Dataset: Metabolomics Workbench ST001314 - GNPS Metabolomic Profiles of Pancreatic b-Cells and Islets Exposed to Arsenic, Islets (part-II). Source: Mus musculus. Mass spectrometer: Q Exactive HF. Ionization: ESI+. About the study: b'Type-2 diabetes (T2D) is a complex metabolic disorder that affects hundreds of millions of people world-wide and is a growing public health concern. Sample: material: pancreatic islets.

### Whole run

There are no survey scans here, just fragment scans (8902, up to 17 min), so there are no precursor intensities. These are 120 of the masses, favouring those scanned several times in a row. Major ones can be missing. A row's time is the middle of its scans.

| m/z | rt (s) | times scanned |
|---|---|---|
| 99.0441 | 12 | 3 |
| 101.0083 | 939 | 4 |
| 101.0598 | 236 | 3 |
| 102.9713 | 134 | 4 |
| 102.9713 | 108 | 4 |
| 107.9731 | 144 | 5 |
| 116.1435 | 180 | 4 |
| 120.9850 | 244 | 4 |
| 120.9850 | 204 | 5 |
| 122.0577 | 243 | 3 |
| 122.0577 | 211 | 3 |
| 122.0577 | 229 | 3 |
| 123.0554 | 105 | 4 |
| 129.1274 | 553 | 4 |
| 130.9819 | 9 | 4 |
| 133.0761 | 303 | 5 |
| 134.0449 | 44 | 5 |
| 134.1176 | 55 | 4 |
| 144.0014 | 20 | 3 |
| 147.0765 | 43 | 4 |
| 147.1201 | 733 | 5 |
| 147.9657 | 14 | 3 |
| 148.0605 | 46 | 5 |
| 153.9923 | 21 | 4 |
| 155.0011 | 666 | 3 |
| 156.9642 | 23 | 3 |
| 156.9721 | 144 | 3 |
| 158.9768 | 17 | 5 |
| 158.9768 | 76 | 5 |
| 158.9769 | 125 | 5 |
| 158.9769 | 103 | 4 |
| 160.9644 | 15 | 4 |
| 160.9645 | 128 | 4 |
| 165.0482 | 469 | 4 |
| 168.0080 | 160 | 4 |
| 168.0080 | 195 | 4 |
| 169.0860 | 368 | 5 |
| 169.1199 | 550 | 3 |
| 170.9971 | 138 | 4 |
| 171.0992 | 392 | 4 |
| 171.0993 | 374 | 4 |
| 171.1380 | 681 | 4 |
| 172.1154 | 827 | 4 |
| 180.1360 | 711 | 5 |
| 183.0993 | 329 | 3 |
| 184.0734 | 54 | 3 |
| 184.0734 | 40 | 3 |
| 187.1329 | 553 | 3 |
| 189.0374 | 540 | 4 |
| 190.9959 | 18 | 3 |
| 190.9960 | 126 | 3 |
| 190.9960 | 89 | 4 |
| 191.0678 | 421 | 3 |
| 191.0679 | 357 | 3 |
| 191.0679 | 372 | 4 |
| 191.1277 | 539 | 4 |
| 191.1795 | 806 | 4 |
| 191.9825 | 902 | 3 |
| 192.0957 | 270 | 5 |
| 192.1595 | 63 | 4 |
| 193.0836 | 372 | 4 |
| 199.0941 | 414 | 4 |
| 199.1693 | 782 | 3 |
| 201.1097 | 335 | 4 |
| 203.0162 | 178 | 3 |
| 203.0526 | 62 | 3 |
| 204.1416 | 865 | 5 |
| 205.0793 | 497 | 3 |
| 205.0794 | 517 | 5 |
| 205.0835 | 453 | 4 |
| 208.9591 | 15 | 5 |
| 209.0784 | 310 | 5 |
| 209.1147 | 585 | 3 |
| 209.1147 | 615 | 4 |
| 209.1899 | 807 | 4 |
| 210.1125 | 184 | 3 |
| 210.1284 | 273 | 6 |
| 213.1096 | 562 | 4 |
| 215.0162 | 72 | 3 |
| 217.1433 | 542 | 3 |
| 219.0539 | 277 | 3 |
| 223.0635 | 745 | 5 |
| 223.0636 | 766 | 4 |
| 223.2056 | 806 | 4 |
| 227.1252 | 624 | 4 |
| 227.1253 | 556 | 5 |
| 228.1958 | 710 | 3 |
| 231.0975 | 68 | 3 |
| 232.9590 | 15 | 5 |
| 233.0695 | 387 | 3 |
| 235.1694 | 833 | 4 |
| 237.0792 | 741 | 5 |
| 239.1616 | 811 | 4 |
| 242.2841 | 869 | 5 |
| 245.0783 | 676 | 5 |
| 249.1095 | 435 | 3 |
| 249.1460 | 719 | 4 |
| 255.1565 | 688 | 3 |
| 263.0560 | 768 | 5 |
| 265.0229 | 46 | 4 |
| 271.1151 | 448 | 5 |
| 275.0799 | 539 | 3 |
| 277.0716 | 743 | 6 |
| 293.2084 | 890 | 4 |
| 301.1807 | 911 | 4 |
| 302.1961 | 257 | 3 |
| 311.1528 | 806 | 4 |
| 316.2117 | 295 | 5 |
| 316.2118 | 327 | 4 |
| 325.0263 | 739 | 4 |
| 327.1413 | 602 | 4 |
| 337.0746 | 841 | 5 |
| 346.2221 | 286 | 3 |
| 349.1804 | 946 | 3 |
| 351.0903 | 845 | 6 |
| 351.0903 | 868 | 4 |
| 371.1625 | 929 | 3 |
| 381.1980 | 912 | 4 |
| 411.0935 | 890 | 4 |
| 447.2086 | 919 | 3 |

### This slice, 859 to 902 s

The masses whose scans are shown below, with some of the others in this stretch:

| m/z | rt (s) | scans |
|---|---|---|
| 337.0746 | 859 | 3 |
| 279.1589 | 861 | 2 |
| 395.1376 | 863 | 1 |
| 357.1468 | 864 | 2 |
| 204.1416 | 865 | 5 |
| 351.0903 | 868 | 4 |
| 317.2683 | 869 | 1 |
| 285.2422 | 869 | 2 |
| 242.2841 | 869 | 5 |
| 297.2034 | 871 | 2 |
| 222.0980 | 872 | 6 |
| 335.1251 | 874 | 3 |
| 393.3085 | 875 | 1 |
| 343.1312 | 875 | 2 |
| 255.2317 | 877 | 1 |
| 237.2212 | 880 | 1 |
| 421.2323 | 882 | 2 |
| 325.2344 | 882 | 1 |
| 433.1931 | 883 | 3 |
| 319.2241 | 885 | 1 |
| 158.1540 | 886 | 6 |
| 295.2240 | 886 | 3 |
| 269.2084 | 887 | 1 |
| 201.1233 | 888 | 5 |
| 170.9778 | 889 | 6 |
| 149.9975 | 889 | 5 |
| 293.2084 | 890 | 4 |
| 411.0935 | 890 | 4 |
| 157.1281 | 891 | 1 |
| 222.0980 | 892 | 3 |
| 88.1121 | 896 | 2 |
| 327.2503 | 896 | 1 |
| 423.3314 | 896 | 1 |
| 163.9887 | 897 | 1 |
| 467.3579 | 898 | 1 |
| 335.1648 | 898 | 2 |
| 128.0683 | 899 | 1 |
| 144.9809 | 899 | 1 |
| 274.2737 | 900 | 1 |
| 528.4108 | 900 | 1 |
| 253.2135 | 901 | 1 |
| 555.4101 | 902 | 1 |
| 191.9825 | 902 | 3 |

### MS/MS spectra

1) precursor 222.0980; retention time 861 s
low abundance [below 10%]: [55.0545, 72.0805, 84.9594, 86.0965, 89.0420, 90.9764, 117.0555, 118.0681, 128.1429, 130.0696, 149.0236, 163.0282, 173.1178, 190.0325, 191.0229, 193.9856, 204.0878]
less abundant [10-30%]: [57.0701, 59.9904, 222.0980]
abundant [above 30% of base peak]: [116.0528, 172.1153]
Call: Tentatively hydroxy N,N-dibutylcarbamodithioate, CCCCN(CCCC)C(=S)SO (C9H19NOS2, [M+H]+). Likely class: Organonitrogen compounds.
Possible structures for C9H19NOS2 [M+H]+ (probability): 0.60 hydroxy N,N-dibutylcarbamodithioate, CCCCN(CCCC)C(=S)SO; 0.40 something else
Assigned peaks: m/z 57.0701 C4H9+ (C5H11NOS2 lost); m/z 59.9904 CH2NS+ (C8H18OS lost); m/z 116.0528 C5H10NS+ (C4H10OS lost); m/z 128.1429 C8H18N+ (CH2OS2 lost); m/z 172.1153 C9H18NS+ (H2OS lost); m/z 204.0878 C9H18NS2+ (H2O lost); m/z 222.0980 C9H20NOS2+ (precursor)

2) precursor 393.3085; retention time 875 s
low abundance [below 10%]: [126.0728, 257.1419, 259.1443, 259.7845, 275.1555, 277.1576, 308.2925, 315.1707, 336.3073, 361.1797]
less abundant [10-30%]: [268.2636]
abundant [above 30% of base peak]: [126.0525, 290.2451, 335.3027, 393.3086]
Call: Likely Myristamidopropyl betaine, CCCCCCCCCCCCCC(=O)NCCC[N+](C)(C)CC(=O)[O-] or a close isomer (C21H42N2O3, [M+Na]+). Likely class: Carboxylic acids and derivatives.
Assigned peaks: m/z 126.0525 C4H9NNaO2+; m/z 268.2636 C17H34NO+ (C4H8NNaO2 lost); m/z 290.2451 C17H33NNaO+ (C4H9NO2 lost); m/z 335.3027 C19H40N2NaO+ (C2H2O2 lost); m/z 393.3086 C21H42N2NaO3+ (precursor)

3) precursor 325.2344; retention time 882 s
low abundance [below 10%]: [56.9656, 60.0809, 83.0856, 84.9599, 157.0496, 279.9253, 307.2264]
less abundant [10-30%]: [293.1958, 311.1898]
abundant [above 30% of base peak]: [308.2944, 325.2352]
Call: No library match. No confident formula.

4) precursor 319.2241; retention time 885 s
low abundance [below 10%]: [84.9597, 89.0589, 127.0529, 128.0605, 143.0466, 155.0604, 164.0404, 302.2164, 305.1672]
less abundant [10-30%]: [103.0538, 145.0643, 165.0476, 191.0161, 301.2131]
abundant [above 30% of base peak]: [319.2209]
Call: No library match. No confident formula. Mass differences fit H2O to 301.2131.

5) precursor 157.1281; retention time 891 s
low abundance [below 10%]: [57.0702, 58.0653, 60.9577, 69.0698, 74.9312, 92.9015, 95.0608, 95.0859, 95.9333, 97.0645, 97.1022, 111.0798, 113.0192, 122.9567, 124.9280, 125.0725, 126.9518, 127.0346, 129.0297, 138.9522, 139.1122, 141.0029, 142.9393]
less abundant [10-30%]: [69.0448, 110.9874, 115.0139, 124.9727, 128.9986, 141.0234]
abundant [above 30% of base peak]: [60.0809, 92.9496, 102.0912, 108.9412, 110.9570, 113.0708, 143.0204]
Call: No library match. No confident formula.

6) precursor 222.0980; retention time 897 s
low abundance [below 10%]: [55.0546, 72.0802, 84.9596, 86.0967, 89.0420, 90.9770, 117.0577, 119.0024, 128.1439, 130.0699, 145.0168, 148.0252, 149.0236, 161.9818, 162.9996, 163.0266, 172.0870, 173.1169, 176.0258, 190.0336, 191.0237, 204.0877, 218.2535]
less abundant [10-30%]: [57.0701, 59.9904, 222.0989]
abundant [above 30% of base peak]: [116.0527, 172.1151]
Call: Tentatively hydroxy N,N-dibutylcarbamodithioate, CCCCN(CCCC)C(=S)SO (C9H19NOS2, [M+H]+). Likely class: Organonitrogen compounds.
Possible structures for C9H19NOS2 [M+H]+ (probability): 0.59 hydroxy N,N-dibutylcarbamodithioate, CCCCN(CCCC)C(=S)SO; 0.41 something else
Assigned peaks: m/z 57.0701 C4H9+ (C5H11NOS2 lost); m/z 59.9904 CH2NS+ (C8H18OS lost); m/z 116.0527 C5H10NS+ (C4H10OS lost); m/z 128.1439 C8H18N+ (CH2OS2 lost); m/z 172.1151 C9H18NS+ (H2OS lost); m/z 204.0877 C9H18NS2+ (H2O lost); m/z 222.0989 C9H20NOS2+ (precursor)

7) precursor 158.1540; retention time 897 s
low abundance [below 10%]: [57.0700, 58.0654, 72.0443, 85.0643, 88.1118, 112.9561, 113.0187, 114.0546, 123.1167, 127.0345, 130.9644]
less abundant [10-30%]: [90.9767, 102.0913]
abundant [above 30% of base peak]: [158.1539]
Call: Ion formula probably C9H20NO+.

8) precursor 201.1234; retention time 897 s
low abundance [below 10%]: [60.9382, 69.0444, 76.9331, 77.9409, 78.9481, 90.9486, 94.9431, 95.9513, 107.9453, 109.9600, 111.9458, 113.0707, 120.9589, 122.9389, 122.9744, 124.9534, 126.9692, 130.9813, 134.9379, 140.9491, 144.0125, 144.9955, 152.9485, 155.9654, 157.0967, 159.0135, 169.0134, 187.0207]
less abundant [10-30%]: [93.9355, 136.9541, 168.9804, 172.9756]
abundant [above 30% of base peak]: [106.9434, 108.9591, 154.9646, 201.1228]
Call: Likely inorganic or metal-containing ion.

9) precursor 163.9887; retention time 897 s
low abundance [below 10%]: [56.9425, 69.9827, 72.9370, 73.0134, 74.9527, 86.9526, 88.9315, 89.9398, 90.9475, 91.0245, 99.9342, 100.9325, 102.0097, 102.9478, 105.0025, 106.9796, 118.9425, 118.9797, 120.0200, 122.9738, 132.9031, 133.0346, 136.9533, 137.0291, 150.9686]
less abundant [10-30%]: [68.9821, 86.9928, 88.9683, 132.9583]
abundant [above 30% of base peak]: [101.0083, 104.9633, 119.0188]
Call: Likely inorganic or metal-containing ion.

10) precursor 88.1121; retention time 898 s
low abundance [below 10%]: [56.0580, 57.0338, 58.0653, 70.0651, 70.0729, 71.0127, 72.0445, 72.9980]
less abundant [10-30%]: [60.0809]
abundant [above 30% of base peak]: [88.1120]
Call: C5H14N+; most likely C5H13N as [M+H]+. No structure assigned. Likely class: Organonitrogen compounds.
Possible structures for C5H13N [M+H]+ (probability): 0.19 N-ethylpropan-1-amine, CCCNCC; 0.10 N,N-Diethylmethylamine, CCN(C)CC; 0.04 N-ethylpropan-2-amine, CCNC(C)C; 0.04 Isoamylamine, CC(C)CCN; 0.04 Pentylamine, CCCCCN; 0.59 something else
Assigned peaks: m/z 58.0653 C3H8N+ (C2H6 lost); m/z 60.0809 C3H10N+ (C2H4 lost); m/z 88.1120 C5H14N+ (precursor)

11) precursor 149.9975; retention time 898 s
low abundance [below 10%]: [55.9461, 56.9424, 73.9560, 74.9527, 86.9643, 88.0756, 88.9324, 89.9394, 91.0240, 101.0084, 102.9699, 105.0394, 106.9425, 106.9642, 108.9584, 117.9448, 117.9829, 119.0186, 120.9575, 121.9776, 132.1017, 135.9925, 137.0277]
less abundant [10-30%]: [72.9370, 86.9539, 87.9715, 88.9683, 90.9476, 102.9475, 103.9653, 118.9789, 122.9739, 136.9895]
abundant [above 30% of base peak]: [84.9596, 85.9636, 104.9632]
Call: Likely inorganic or metal-containing ion.

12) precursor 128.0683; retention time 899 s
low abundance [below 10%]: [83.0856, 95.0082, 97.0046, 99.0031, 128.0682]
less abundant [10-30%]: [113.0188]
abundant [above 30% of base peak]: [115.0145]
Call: Ion formula C4H11NNaO2+; adduct and structure open. Another ion of the same compound would help confirm this. Some main peaks are unassigned, so the spectrum may be mixed.

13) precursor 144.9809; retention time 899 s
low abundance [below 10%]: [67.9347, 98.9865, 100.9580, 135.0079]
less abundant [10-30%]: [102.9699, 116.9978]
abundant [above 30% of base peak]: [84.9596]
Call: Likely inorganic or metal-containing ion.

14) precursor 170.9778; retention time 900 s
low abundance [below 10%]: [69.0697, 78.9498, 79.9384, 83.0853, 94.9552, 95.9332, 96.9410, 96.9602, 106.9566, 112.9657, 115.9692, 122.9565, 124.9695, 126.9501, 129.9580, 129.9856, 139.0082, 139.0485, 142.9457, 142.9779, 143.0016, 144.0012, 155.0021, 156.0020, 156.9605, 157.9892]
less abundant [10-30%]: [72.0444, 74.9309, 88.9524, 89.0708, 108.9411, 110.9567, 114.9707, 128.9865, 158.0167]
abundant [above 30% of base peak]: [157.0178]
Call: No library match. No confident formula. Mass differences fit C2H4O2 to 110.9567.

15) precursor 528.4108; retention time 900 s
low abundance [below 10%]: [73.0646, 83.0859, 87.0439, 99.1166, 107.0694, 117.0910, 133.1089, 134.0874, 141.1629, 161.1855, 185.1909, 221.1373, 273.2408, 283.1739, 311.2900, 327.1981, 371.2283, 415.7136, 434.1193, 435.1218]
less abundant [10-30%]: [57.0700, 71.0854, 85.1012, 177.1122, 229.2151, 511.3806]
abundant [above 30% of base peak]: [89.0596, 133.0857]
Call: Likely CCCCCCCCCCOCCOCCOCCOCCOCCOCCOCCOCCO or a close isomer (C26H54O9, [M+NH4]+). Likely class: Organooxygen compounds.
Assigned peaks: m/z 57.0700 C4H9+; m/z 71.0854 C5H11+; m/z 73.0646 C4H9O+; m/z 85.1012 C6H13+; m/z 87.0439 C4H7O2+; m/z 89.0596 C4H9O2+; m/z 117.0910 C6H13O2+; m/z 133.0857 C6H13O3+; m/z 141.1629 C10H21+; m/z 177.1122 C8H17O4+; m/z 221.1373 C10H21O5+; m/z 229.2151 C14H29O2+; m/z 371.2283 C16H35O9+ (C10H23N lost)

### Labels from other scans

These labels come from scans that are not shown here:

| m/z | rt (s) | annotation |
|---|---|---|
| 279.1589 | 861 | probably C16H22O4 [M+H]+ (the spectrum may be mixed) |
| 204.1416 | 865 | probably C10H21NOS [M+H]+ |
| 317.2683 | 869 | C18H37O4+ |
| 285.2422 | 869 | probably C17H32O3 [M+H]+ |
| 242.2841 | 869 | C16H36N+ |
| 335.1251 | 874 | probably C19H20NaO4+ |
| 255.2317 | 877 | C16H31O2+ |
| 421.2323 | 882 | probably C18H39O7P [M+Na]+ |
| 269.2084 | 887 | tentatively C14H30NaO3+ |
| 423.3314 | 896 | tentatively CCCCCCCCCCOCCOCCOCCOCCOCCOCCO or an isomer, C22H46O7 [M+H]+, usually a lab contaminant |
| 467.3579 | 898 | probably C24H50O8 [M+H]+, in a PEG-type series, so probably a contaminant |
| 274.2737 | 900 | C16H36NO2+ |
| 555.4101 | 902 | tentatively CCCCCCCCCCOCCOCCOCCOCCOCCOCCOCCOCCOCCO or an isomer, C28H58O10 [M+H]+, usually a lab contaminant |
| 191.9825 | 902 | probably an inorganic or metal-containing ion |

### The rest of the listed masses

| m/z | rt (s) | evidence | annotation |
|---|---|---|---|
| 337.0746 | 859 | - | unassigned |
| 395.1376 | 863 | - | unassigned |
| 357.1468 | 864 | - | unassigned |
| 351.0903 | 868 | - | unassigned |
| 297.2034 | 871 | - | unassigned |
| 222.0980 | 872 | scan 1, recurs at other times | tentatively hydroxy N,N-dibutylcarbamodithioate, C9H19NOS2 [M+H]+, usually a lab contaminant (perhaps background, or a peak's tail) |
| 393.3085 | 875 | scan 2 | likely Myristamidopropyl betaine or an isomer, C21H42N2O3 [M+Na]+, usually a lab contaminant |
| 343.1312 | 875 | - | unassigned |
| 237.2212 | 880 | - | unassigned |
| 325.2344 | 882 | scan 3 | unassigned |
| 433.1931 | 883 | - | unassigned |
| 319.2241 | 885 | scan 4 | unassigned |
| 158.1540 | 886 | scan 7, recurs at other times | tentatively C9H20NO+ (perhaps background, or a peak's tail) |
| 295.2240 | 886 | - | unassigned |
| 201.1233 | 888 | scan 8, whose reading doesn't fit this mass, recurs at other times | unassigned (perhaps background, or a peak's tail) |
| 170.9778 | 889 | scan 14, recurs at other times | unassigned (perhaps background, or a peak's tail) |
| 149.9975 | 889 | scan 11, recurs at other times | probably an inorganic or metal-containing ion (perhaps background, or a peak's tail) |
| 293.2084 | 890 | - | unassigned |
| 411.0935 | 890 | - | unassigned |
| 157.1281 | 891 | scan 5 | unassigned |
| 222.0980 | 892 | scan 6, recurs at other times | tentatively hydroxy N,N-dibutylcarbamodithioate, C9H19NOS2 [M+H]+, usually a lab contaminant (perhaps background, or a peak's tail) |
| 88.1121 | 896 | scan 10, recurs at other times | probably C5H13N [M+H]+ (perhaps background, or a peak's tail) |
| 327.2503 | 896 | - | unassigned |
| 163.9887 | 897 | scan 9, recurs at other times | probably an inorganic or metal-containing ion (perhaps background, or a peak's tail) |
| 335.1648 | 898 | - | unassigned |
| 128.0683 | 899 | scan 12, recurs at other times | probably C4H11NNaO2+ (the spectrum may be mixed) (perhaps background, or a peak's tail) |
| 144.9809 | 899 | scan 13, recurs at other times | probably an inorganic or metal-containing ion (perhaps background, or a peak's tail) |
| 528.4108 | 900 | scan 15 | likely CCCCCCCCCCOCCOCCOCCOCCOCCOCCOCCOCCO or an isomer, C26H54O9 [M+NH4]+, usually a lab contaminant |
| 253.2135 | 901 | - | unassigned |